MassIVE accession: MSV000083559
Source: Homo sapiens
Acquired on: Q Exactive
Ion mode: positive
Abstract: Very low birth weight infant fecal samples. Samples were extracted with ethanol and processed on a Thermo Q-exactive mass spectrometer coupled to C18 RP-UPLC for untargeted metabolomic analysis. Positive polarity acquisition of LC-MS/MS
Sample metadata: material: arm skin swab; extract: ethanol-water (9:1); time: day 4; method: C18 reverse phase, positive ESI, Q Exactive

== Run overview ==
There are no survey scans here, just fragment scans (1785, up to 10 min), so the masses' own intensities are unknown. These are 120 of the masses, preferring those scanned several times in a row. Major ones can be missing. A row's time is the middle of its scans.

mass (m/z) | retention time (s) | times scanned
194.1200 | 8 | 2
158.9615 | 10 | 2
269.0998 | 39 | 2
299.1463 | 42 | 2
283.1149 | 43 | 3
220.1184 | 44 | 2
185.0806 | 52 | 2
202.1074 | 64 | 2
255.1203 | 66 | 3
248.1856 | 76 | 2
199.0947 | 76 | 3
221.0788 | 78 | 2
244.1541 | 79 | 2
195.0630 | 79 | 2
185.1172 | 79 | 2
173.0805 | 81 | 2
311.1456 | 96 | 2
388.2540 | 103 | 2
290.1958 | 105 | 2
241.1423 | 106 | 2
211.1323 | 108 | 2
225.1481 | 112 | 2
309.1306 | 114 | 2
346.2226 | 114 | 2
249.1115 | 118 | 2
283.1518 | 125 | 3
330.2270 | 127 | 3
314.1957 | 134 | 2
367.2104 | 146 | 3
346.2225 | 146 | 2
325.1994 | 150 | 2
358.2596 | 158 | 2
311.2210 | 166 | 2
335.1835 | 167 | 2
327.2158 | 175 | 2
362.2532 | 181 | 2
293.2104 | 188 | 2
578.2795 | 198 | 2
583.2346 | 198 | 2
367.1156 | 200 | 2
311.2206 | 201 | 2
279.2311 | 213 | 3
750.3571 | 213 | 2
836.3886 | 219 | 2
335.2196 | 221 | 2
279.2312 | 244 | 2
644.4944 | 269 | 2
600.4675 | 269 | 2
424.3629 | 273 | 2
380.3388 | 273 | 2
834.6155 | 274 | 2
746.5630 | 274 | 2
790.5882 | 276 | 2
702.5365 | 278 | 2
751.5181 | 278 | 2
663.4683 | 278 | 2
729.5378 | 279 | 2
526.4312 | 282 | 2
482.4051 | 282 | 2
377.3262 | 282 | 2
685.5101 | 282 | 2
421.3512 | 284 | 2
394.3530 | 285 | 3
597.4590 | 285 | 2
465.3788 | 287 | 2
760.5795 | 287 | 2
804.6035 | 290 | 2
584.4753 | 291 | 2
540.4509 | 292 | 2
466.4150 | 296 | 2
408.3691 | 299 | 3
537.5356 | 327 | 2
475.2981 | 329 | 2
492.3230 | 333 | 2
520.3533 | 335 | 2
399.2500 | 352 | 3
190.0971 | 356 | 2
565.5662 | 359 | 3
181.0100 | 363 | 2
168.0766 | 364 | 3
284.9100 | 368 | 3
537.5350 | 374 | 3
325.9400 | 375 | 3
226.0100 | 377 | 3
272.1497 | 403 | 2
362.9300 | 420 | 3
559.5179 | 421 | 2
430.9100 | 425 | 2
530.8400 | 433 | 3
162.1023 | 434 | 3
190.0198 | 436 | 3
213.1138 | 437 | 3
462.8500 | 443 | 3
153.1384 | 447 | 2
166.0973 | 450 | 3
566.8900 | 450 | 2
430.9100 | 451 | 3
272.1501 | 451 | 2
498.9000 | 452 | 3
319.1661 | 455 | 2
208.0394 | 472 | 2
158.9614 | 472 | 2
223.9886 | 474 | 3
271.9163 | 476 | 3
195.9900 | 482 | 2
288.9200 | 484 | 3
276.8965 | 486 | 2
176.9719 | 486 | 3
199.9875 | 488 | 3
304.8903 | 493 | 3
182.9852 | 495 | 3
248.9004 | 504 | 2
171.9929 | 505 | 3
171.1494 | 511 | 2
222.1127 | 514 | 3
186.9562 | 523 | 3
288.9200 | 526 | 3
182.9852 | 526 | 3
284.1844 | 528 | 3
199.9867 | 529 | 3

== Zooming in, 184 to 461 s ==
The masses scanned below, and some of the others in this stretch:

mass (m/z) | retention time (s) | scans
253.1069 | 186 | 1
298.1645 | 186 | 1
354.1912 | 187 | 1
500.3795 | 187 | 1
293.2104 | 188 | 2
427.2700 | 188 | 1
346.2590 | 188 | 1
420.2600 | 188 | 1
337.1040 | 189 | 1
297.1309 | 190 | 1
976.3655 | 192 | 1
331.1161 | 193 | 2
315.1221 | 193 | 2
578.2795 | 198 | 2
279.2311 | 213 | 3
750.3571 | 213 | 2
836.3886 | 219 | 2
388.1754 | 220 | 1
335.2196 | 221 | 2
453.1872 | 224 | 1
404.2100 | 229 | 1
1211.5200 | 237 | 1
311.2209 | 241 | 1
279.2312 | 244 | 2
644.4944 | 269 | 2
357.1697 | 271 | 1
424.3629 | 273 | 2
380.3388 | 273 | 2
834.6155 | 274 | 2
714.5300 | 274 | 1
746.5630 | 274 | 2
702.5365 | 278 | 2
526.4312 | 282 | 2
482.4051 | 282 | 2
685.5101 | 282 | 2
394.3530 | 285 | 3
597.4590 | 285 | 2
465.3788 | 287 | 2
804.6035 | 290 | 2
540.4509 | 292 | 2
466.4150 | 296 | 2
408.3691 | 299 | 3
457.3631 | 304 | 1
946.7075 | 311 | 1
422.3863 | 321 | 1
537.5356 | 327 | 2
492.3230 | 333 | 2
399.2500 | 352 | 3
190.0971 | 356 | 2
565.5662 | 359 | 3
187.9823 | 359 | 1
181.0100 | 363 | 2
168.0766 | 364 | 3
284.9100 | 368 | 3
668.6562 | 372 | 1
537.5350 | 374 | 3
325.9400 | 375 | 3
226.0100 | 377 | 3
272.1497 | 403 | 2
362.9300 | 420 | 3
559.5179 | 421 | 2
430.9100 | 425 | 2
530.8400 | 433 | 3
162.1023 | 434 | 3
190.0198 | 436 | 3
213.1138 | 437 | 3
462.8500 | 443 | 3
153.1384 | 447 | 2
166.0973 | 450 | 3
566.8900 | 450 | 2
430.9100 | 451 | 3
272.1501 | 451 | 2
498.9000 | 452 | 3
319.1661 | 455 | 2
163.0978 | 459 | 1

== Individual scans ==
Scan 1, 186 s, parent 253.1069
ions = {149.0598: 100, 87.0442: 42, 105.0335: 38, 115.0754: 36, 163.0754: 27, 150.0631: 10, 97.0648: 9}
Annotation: Likely formula C13H16O5 ([M+H]+, ion C13H17O5+). Class: Benzene and substituted derivatives.
Peak assignments:
m/z 87.0442 C4H7O2+
m/z 97.0648 C6H9O+
m/z 105.0335 C7H5O+
m/z 115.0754 C6H11O2+
m/z 149.0598 C9H9O2+
m/z 163.0754 C10H11O2+ loss of C3H6O3

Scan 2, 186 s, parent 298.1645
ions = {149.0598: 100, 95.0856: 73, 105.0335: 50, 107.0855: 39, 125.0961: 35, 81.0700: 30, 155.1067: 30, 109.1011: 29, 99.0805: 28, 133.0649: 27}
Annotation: Likely formula C15H20O5 ([M+NH4]+, ion C15H24NO5+).
Peak assignments:
m/z 81.0700 C6H9+
m/z 95.0856 C7H11+
m/z 99.0805 C6H11O+
m/z 105.0335 C7H5O+
m/z 107.0855 C8H11+
m/z 109.1011 C8H13+
m/z 125.0961 C8H13O+
m/z 133.0649 C9H9O+
m/z 149.0598 C9H9O2+
m/z 155.1067 C9H15O2+

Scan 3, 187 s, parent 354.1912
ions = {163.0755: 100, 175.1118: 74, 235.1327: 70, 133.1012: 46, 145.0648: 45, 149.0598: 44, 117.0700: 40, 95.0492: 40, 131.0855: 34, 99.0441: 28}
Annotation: Ion formula probably C16H29NNaO6+. Another ion of the same compound would help confirm this.
Peak assignments:
m/z 95.0492 C6H7O+
m/z 99.0441 C5H7O2+
m/z 117.0700 C9H9+
m/z 131.0855 C10H11+
m/z 133.1012 C10H13+
m/z 145.0648 C10H9O+
m/z 149.0598 C9H9O2+
m/z 163.0755 C10H11O2+
m/z 175.1118 C12H15O+
m/z 235.1327 C14H19O3+

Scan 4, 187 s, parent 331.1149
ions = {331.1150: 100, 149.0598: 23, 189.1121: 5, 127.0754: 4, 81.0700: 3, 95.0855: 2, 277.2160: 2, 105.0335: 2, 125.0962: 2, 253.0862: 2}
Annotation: Likely formula C16H20O6 ([M+Na]+, ion C16H20NaO6+). Class: Benzene and substituted derivatives. Another ion of the same compound would help confirm this.
Peak assignments:
m/z 81.0700 C6H9+
m/z 95.0855 C7H11+
m/z 105.0335 C7H5O+
m/z 125.0962 C8H13O+
m/z 127.0754 C7H11O2+
m/z 149.0598 C9H9O2+
m/z 189.1121 C9H17O4+
m/z 253.0862 C16H13O3+
m/z 331.1150 precursor

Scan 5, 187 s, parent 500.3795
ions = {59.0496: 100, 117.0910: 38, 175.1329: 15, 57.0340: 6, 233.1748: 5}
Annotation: Likely PPG (8), CC(O)COC(C)COC(C)COC(C)COC(C)COC(C)COC(C)COC(C)CO (C24H50O9, [M+NH4]+). Class: Organooxygen compounds.
Peak assignments:
m/z 57.0340 C3H5O+
m/z 59.0496 C3H7O+
m/z 117.0910 C6H13O2+
m/z 175.1329 C9H19O3+
m/z 233.1748 C12H25O4+
Structure candidates for C24H50O9 [M+NH4]+, most likely first:
72% PPG (8), CC(O)COC(C)COC(C)COC(C)COC(C)COC(C)COC(C)COC(C)CO
6% CC(O)COC(C)COC(C)COC(C)COCC(C)OCC(C)OCC(C)OCC(C)O
22% not listed

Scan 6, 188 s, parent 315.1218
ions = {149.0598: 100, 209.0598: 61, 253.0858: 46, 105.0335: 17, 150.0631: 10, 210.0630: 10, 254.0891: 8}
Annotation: Tentatively Diethylene glycol dibenzoate, O=C(OCCOCCOC(=O)c1ccccc1)c1ccccc1 or a related isomer (C18H18O5, [M+H]+).
Peak assignments:
m/z 105.0335 C7H5O+
m/z 149.0598 C9H9O2+
m/z 209.0598 C14H9O2+
m/z 253.0858 C16H13O3+ loss of C2H6O2

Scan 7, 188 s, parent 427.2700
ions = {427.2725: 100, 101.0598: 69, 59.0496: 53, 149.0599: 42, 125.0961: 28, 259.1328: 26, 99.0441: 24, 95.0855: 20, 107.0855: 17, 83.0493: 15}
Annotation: Low-mass fragments fit 107.0855 C8H11+, 95.0855 C7H11+, 59.0496 C3H7O+. Candidate ion formulas, none certain: C23H39O7+, score 0.44; C24H35N4O3+, score 0.09. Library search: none.

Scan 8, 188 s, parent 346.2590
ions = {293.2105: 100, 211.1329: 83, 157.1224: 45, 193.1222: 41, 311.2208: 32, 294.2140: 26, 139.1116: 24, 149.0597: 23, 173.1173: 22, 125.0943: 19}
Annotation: The ion is C18H36NO5+. Another ion of the same compound would help confirm this.

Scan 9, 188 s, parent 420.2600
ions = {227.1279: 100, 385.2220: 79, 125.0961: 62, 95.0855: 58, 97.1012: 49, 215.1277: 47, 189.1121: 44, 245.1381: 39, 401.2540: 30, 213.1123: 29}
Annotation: Ion formula probably C20H38NO8+.
Peak assignments:
m/z 95.0855 C7H11+
m/z 97.1012 C7H13+
m/z 125.0961 C8H13O+
m/z 189.1121 C9H17O4+
m/z 213.1123 C11H17O4+
m/z 215.1277 C11H19O4+
m/z 227.1279 C12H19O4+
m/z 245.1381 C12H21O5+
m/z 385.2220 C20H33O7+ loss of H2O + NH3

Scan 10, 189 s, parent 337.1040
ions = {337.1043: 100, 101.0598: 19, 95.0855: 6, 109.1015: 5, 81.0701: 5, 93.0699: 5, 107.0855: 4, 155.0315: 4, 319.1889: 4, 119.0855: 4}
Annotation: Ion formula probably C15H22KO6+. A better scan would help confirm this.
Peak assignments:
m/z 81.0701 C6H9+
m/z 93.0699 C7H9+
m/z 95.0855 C7H11+
m/z 101.0598 C5H9O2+
m/z 107.0855 C8H11+
m/z 109.1015 C8H13+
m/z 119.0855 C9H11+
m/z 337.1043 precursor

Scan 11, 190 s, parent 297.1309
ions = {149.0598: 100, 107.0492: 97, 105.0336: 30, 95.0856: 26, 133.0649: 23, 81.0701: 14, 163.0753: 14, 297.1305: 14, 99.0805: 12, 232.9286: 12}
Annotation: The ion is C13H22NaO6+. Another ion of the same compound would help confirm this.
Peak assignments:
m/z 81.0701 C6H9+
m/z 95.0856 C7H11+
m/z 99.0805 C6H11O+
m/z 105.0336 C7H5O+
m/z 107.0492 C7H7O+
m/z 133.0649 C9H9O+
m/z 149.0598 C9H9O2+
m/z 163.0753 C10H11O2+
m/z 297.1305 precursor

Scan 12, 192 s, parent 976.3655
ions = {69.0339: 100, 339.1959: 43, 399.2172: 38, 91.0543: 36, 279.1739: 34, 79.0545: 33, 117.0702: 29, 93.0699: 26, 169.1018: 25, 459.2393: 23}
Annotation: Low-mass fragments fit 169.1018 C13H13+, 117.0702 C9H9+, 93.0699 C7H9+, 91.0543 C7H7+, 79.0545 C6H7+, 69.0339 C4H5O+. No formula scored well. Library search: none.

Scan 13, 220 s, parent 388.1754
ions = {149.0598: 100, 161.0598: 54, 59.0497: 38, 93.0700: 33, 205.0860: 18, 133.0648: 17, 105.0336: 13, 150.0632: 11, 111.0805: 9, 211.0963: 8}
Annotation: Likely formula C21H22O6 ([M+NH4]+, ion C21H26NO6+).
Peak assignments:
m/z 59.0497 C3H7O+
m/z 93.0700 C7H9+
m/z 105.0336 C7H5O+
m/z 111.0805 C7H11O+
m/z 133.0648 C9H9O+
m/z 149.0598 C9H9O2+
m/z 161.0598 C10H9O2+
m/z 205.0860 C12H13O3+
m/z 211.0963 C11H15O4+

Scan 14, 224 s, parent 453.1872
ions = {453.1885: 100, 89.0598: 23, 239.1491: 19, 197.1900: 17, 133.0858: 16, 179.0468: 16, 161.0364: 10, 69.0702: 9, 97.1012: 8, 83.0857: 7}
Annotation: Likely formula C24H30O7 ([M+Na]+, ion C24H30NaO7+). Another ion of the same compound would help confirm this.
Peak assignments:
m/z 69.0702 C5H9+
m/z 83.0857 C6H11+
m/z 97.1012 C7H13+
m/z 179.0468 C11H8NaO+
m/z 197.1900 C13H25O+
m/z 239.1491 C10H23O6+
m/z 453.1885 precursor

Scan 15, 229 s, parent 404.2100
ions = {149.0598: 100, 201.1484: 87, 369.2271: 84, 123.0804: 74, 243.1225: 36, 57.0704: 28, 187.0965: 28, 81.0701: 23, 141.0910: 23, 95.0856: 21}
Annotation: Likely formula C22H26O6 ([M+NH4]+, ion C22H30NO6+).
Peak assignments:
m/z 57.0704 C4H9+
m/z 81.0701 C6H9+
m/z 95.0856 C7H11+
m/z 123.0804 C8H11O+
m/z 141.0910 C8H13O2+
m/z 149.0598 C9H9O2+
m/z 187.0965 C9H15O4+
m/z 201.1484 C11H21O3+
m/z 243.1225 C12H19O5+

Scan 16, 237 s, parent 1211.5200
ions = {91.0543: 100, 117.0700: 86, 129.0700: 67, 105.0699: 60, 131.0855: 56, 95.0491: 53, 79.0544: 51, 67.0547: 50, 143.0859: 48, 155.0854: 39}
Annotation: Low-mass fragments fit 155.0854 C12H11+, 143.0859 C11H11+, 131.0855 C10H11+, 129.0700 C10H9+, 117.0700 C9H9+, 105.0699 C8H9+, 91.0543 C7H7+, 79.0544 C6H7+, 67.0547 C5H7+. No formula scored well. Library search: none.

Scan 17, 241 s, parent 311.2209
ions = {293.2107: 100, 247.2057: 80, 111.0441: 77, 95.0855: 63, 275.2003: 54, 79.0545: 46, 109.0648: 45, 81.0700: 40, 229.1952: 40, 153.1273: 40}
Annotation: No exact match. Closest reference: Acaranoic acid, CCCCCCCCCCC1CC(C(=O)O)C(C)C(=O)O1 ([M+H]+ 299.2217), shifted by +12.0000 (+C). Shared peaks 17, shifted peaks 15. So [M+H]+ of C18H30O4. The link is tentative.
Peak assignments:
m/z 79.0545 C6H7+
m/z 81.0700 C6H9+
m/z 95.0855 C7H11+
m/z 109.0648 C7H9O+
m/z 229.1952 C17H25+
m/z 247.2057 C17H27O+ loss of CH2O2 + H2O
m/z 275.2003 C18H27O2+ loss of 2 H2O
m/z 293.2107 C18H29O3+ loss of H2O

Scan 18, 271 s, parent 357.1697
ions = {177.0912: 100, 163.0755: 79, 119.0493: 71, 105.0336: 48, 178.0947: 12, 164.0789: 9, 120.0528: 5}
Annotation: Likely formula C21H24O5 ([M+H]+, ion C21H25O5+). Class: Benzene and substituted derivatives.
Peak assignments:
m/z 105.0336 C7H5O+
m/z 119.0493 C8H7O+
m/z 163.0755 C10H11O2+
m/z 177.0912 C11H13O2+

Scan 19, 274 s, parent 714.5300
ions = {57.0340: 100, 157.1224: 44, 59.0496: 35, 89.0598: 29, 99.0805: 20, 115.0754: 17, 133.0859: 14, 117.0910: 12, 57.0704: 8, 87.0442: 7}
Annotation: Likely formula C36H72O12 ([M+NH4]+, ion C36H76NO12+).
Peak assignments:
m/z 57.0340 C3H5O+
m/z 57.0704 C4H9+
m/z 59.0496 C3H7O+
m/z 87.0442 C4H7O2+
m/z 89.0598 C4H9O2+
m/z 99.0805 C6H11O+
m/z 115.0754 C6H11O2+
m/z 117.0910 C6H13O2+
m/z 133.0859 C6H13O3+
m/z 157.1224 C9H17O2+
Structure candidates for C36H72O12 [M+NH4]+, most likely first:
5% C=CCOC(C)COC(C)COC(C)COC(C)COC(C)COC(C)COC(C)COC(C)COC(C)COC(C)COC(C)CO (in silico)
5% C=CCOCC(C)OCC(C)OCC(C)OCC(C)OCC(C)OCC(C)OCC(C)OCC(C)OCC(C)OCC(C)OCC(C)O (in silico)
90% not listed

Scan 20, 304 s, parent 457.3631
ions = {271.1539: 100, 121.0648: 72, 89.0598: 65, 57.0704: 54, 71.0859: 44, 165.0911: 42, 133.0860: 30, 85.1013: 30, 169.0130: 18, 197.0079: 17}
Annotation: Level 4: C25H48N2O5 | [M+H]+.
Peak assignments:
m/z 57.0704 C4H9+
m/z 71.0859 C5H11+
m/z 85.1013 C6H13+
m/z 121.0648 C8H9O+
m/z 165.0911 C10H13O2+
m/z 169.0130 C7H5O5+
m/z 271.1539 C14H23O5+

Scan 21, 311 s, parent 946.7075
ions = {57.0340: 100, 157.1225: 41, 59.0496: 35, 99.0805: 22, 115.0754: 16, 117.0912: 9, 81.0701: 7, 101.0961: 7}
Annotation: Ion formula probably C48H100NO16+. A better scan would help confirm this.
Peak assignments:
m/z 57.0340 C3H5O+
m/z 59.0496 C3H7O+
m/z 81.0701 C6H9+
m/z 99.0805 C6H11O+
m/z 101.0961 C6H13O+
m/z 115.0754 C6H11O2+
m/z 117.0912 C6H13O2+
m/z 157.1225 C9H17O2+
Structure candidates for C48H96O16 [M+NH4]+, most likely first:
20% CCCCCCCCC=CCCCCCCCCOCCOCCOCCOCCOCCOCCOCCOCCOCCOCCOCCOCCOCCOCCOCCO
80% not listed

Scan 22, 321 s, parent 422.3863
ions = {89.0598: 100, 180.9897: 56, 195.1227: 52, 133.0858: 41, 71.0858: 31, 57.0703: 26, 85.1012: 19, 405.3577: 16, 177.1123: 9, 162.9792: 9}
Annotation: Likely formula C23H48O5 ([M+NH4]+, ion C23H52NO5+). Class: Organooxygen compounds.
Peak assignments:
m/z 57.0703 C4H9+
m/z 71.0858 C5H11+
m/z 85.1012 C6H13+
m/z 195.1227 C8H19O5+
m/z 405.3577 C23H49O5+ loss of NH3
Structure candidates for C23H48O5 [M+NH4]+, most likely first:
52% 2-[2-[2-(2-pentadecoxyethoxy)ethoxy]ethoxy]ethanol, CCCCCCCCCCCCCCCOCCOCCOCCOCCO
48% not listed

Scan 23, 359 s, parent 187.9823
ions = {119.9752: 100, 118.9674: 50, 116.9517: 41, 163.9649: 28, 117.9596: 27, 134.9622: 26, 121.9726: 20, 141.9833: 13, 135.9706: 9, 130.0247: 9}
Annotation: Reads as inorganic or metal-containing ion.

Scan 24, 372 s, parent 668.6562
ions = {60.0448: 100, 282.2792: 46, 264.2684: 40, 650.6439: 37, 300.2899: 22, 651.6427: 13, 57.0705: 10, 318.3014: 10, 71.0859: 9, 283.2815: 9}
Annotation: Likely formula C42H85NO4 ([M+H]+, ion C42H86NO4+). Class: Sphingolipids.
Peak assignments:
m/z 57.0705 C4H9+
m/z 60.0448 C2H6NO+
m/z 71.0859 C5H11+
m/z 264.2684 C18H34N+
m/z 282.2792 C18H36NO+
m/z 300.2899 C18H38NO2+
m/z 318.3014 C18H40NO3+
m/z 650.6439 C42H84NO3+ loss of H2O

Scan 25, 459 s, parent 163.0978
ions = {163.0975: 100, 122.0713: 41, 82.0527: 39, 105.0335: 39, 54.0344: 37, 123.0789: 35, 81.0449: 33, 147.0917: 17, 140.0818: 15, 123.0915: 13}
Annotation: The ion is C8H11N4+.
Peak assignments:
m/z 54.0344 C3H4N+
m/z 81.0449 C4H5N2+ loss of C4H6N2
m/z 122.0713 C6H8N3+ loss of C2H3N
m/z 123.0789 C6H9N3+•
m/z 123.0915 C7H11N2+ loss of CN2
m/z 163.0975 precursor

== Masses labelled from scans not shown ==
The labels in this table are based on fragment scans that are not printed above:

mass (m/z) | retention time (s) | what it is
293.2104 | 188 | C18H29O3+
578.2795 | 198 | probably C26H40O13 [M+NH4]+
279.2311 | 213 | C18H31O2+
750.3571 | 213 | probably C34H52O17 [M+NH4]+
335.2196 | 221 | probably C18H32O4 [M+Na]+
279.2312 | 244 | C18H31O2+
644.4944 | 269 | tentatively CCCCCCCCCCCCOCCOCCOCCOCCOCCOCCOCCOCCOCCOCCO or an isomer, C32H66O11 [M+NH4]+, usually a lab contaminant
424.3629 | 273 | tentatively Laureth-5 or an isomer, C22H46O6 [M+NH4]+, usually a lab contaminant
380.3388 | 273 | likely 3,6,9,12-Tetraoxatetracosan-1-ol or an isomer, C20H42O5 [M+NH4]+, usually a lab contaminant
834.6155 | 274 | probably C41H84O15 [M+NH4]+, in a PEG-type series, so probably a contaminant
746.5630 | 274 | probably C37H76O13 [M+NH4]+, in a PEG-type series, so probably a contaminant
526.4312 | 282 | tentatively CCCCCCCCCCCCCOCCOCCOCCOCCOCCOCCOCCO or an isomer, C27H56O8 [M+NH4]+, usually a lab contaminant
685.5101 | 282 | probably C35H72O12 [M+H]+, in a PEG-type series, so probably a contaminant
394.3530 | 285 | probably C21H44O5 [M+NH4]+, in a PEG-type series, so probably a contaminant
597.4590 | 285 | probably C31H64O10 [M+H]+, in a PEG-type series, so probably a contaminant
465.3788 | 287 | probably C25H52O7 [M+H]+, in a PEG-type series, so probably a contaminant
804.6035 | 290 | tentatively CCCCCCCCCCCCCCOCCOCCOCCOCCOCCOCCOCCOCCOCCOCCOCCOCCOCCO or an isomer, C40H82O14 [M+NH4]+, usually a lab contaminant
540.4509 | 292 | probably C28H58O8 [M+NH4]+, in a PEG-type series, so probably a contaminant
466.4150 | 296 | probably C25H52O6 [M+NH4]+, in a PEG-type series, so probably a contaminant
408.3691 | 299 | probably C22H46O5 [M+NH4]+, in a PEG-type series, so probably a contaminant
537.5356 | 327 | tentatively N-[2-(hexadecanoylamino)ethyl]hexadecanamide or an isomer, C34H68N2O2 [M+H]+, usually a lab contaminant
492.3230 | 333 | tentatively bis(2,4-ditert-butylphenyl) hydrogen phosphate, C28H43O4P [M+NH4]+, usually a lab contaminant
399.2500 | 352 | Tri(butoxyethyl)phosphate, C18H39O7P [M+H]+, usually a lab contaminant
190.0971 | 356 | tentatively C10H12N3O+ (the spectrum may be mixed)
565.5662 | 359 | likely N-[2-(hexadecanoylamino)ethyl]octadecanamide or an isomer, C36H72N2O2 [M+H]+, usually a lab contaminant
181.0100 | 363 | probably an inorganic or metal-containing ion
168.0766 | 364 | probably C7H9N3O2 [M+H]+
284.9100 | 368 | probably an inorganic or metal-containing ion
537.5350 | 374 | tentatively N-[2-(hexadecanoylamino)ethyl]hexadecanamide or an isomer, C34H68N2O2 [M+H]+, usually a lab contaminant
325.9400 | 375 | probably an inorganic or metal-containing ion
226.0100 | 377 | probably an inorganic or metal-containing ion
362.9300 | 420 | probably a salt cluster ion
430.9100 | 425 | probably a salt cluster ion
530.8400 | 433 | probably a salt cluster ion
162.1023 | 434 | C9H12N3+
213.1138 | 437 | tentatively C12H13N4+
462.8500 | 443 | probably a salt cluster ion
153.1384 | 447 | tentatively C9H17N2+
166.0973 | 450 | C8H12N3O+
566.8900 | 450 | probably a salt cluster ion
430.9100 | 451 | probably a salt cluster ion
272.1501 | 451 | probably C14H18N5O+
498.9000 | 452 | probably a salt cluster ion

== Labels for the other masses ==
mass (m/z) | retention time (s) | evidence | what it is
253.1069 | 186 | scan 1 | probably C13H16O5 [M+H]+
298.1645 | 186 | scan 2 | probably C15H20O5 [M+NH4]+
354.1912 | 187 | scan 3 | tentatively C16H29NNaO6+
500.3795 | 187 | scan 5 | likely PPG (8), C24H50O9 [M+NH4]+, usually a lab contaminant
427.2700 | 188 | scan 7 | unlabelled
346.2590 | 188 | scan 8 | probably C18H36NO5+
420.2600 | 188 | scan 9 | tentatively C20H38NO8+
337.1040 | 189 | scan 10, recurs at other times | tentatively C15H22KO6+ (perhaps background, or a peak's tail)
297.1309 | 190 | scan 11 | probably C13H22NaO6+
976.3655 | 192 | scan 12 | unlabelled
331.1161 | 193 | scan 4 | probably C16H20O6 [M+Na]+
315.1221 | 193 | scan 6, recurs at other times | tentatively Diethylene glycol dibenzoate or an isomer, C18H18O5 [M+H]+, usually a lab contaminant (perhaps background, or a peak's tail)
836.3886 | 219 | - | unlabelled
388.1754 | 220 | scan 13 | probably C21H22O6 [M+NH4]+
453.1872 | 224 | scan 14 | probably C24H30O7 [M+Na]+
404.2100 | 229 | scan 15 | probably C22H26O6 [M+NH4]+
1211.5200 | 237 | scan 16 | unlabelled
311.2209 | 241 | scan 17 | probably C18H30O4 [M+H]+
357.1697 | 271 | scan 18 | probably C21H24O5 [M+H]+
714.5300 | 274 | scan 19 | probably C36H72O12 [M+NH4]+
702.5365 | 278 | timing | probably [M+NH4]+ of the molecule that gives 685.5101 (C35H72O12), in a PEG-type series, so probably a contaminant
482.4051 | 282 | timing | probably [M+NH4]+ of the molecule that gives 465.3788 (C25H52O7), in a PEG-type series, so probably a contaminant
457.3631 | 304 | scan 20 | probably C25H48N2O5 [M+H]+
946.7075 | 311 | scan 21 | tentatively C48H100NO16+
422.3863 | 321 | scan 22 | probably C23H48O5 [M+NH4]+
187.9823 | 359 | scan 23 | probably an inorganic or metal-containing ion
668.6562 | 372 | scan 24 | probably C42H85NO4 [M+H]+
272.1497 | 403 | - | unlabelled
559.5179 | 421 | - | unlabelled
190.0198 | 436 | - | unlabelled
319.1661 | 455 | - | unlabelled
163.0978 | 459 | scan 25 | C8H11N4+

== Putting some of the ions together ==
- At 282 s, 2 masses probably come from one molecule, C35H72O12, in a PEG-type series, so probably a contaminant: 685.5101 [M+H]+ and 702.5365 [M+NH4]+.
- At 287 s, 2 masses probably come from one molecule, C25H52O7, in a PEG-type series, so probably a contaminant: 465.3788 [M+H]+ and 482.4051 [M+NH4]+.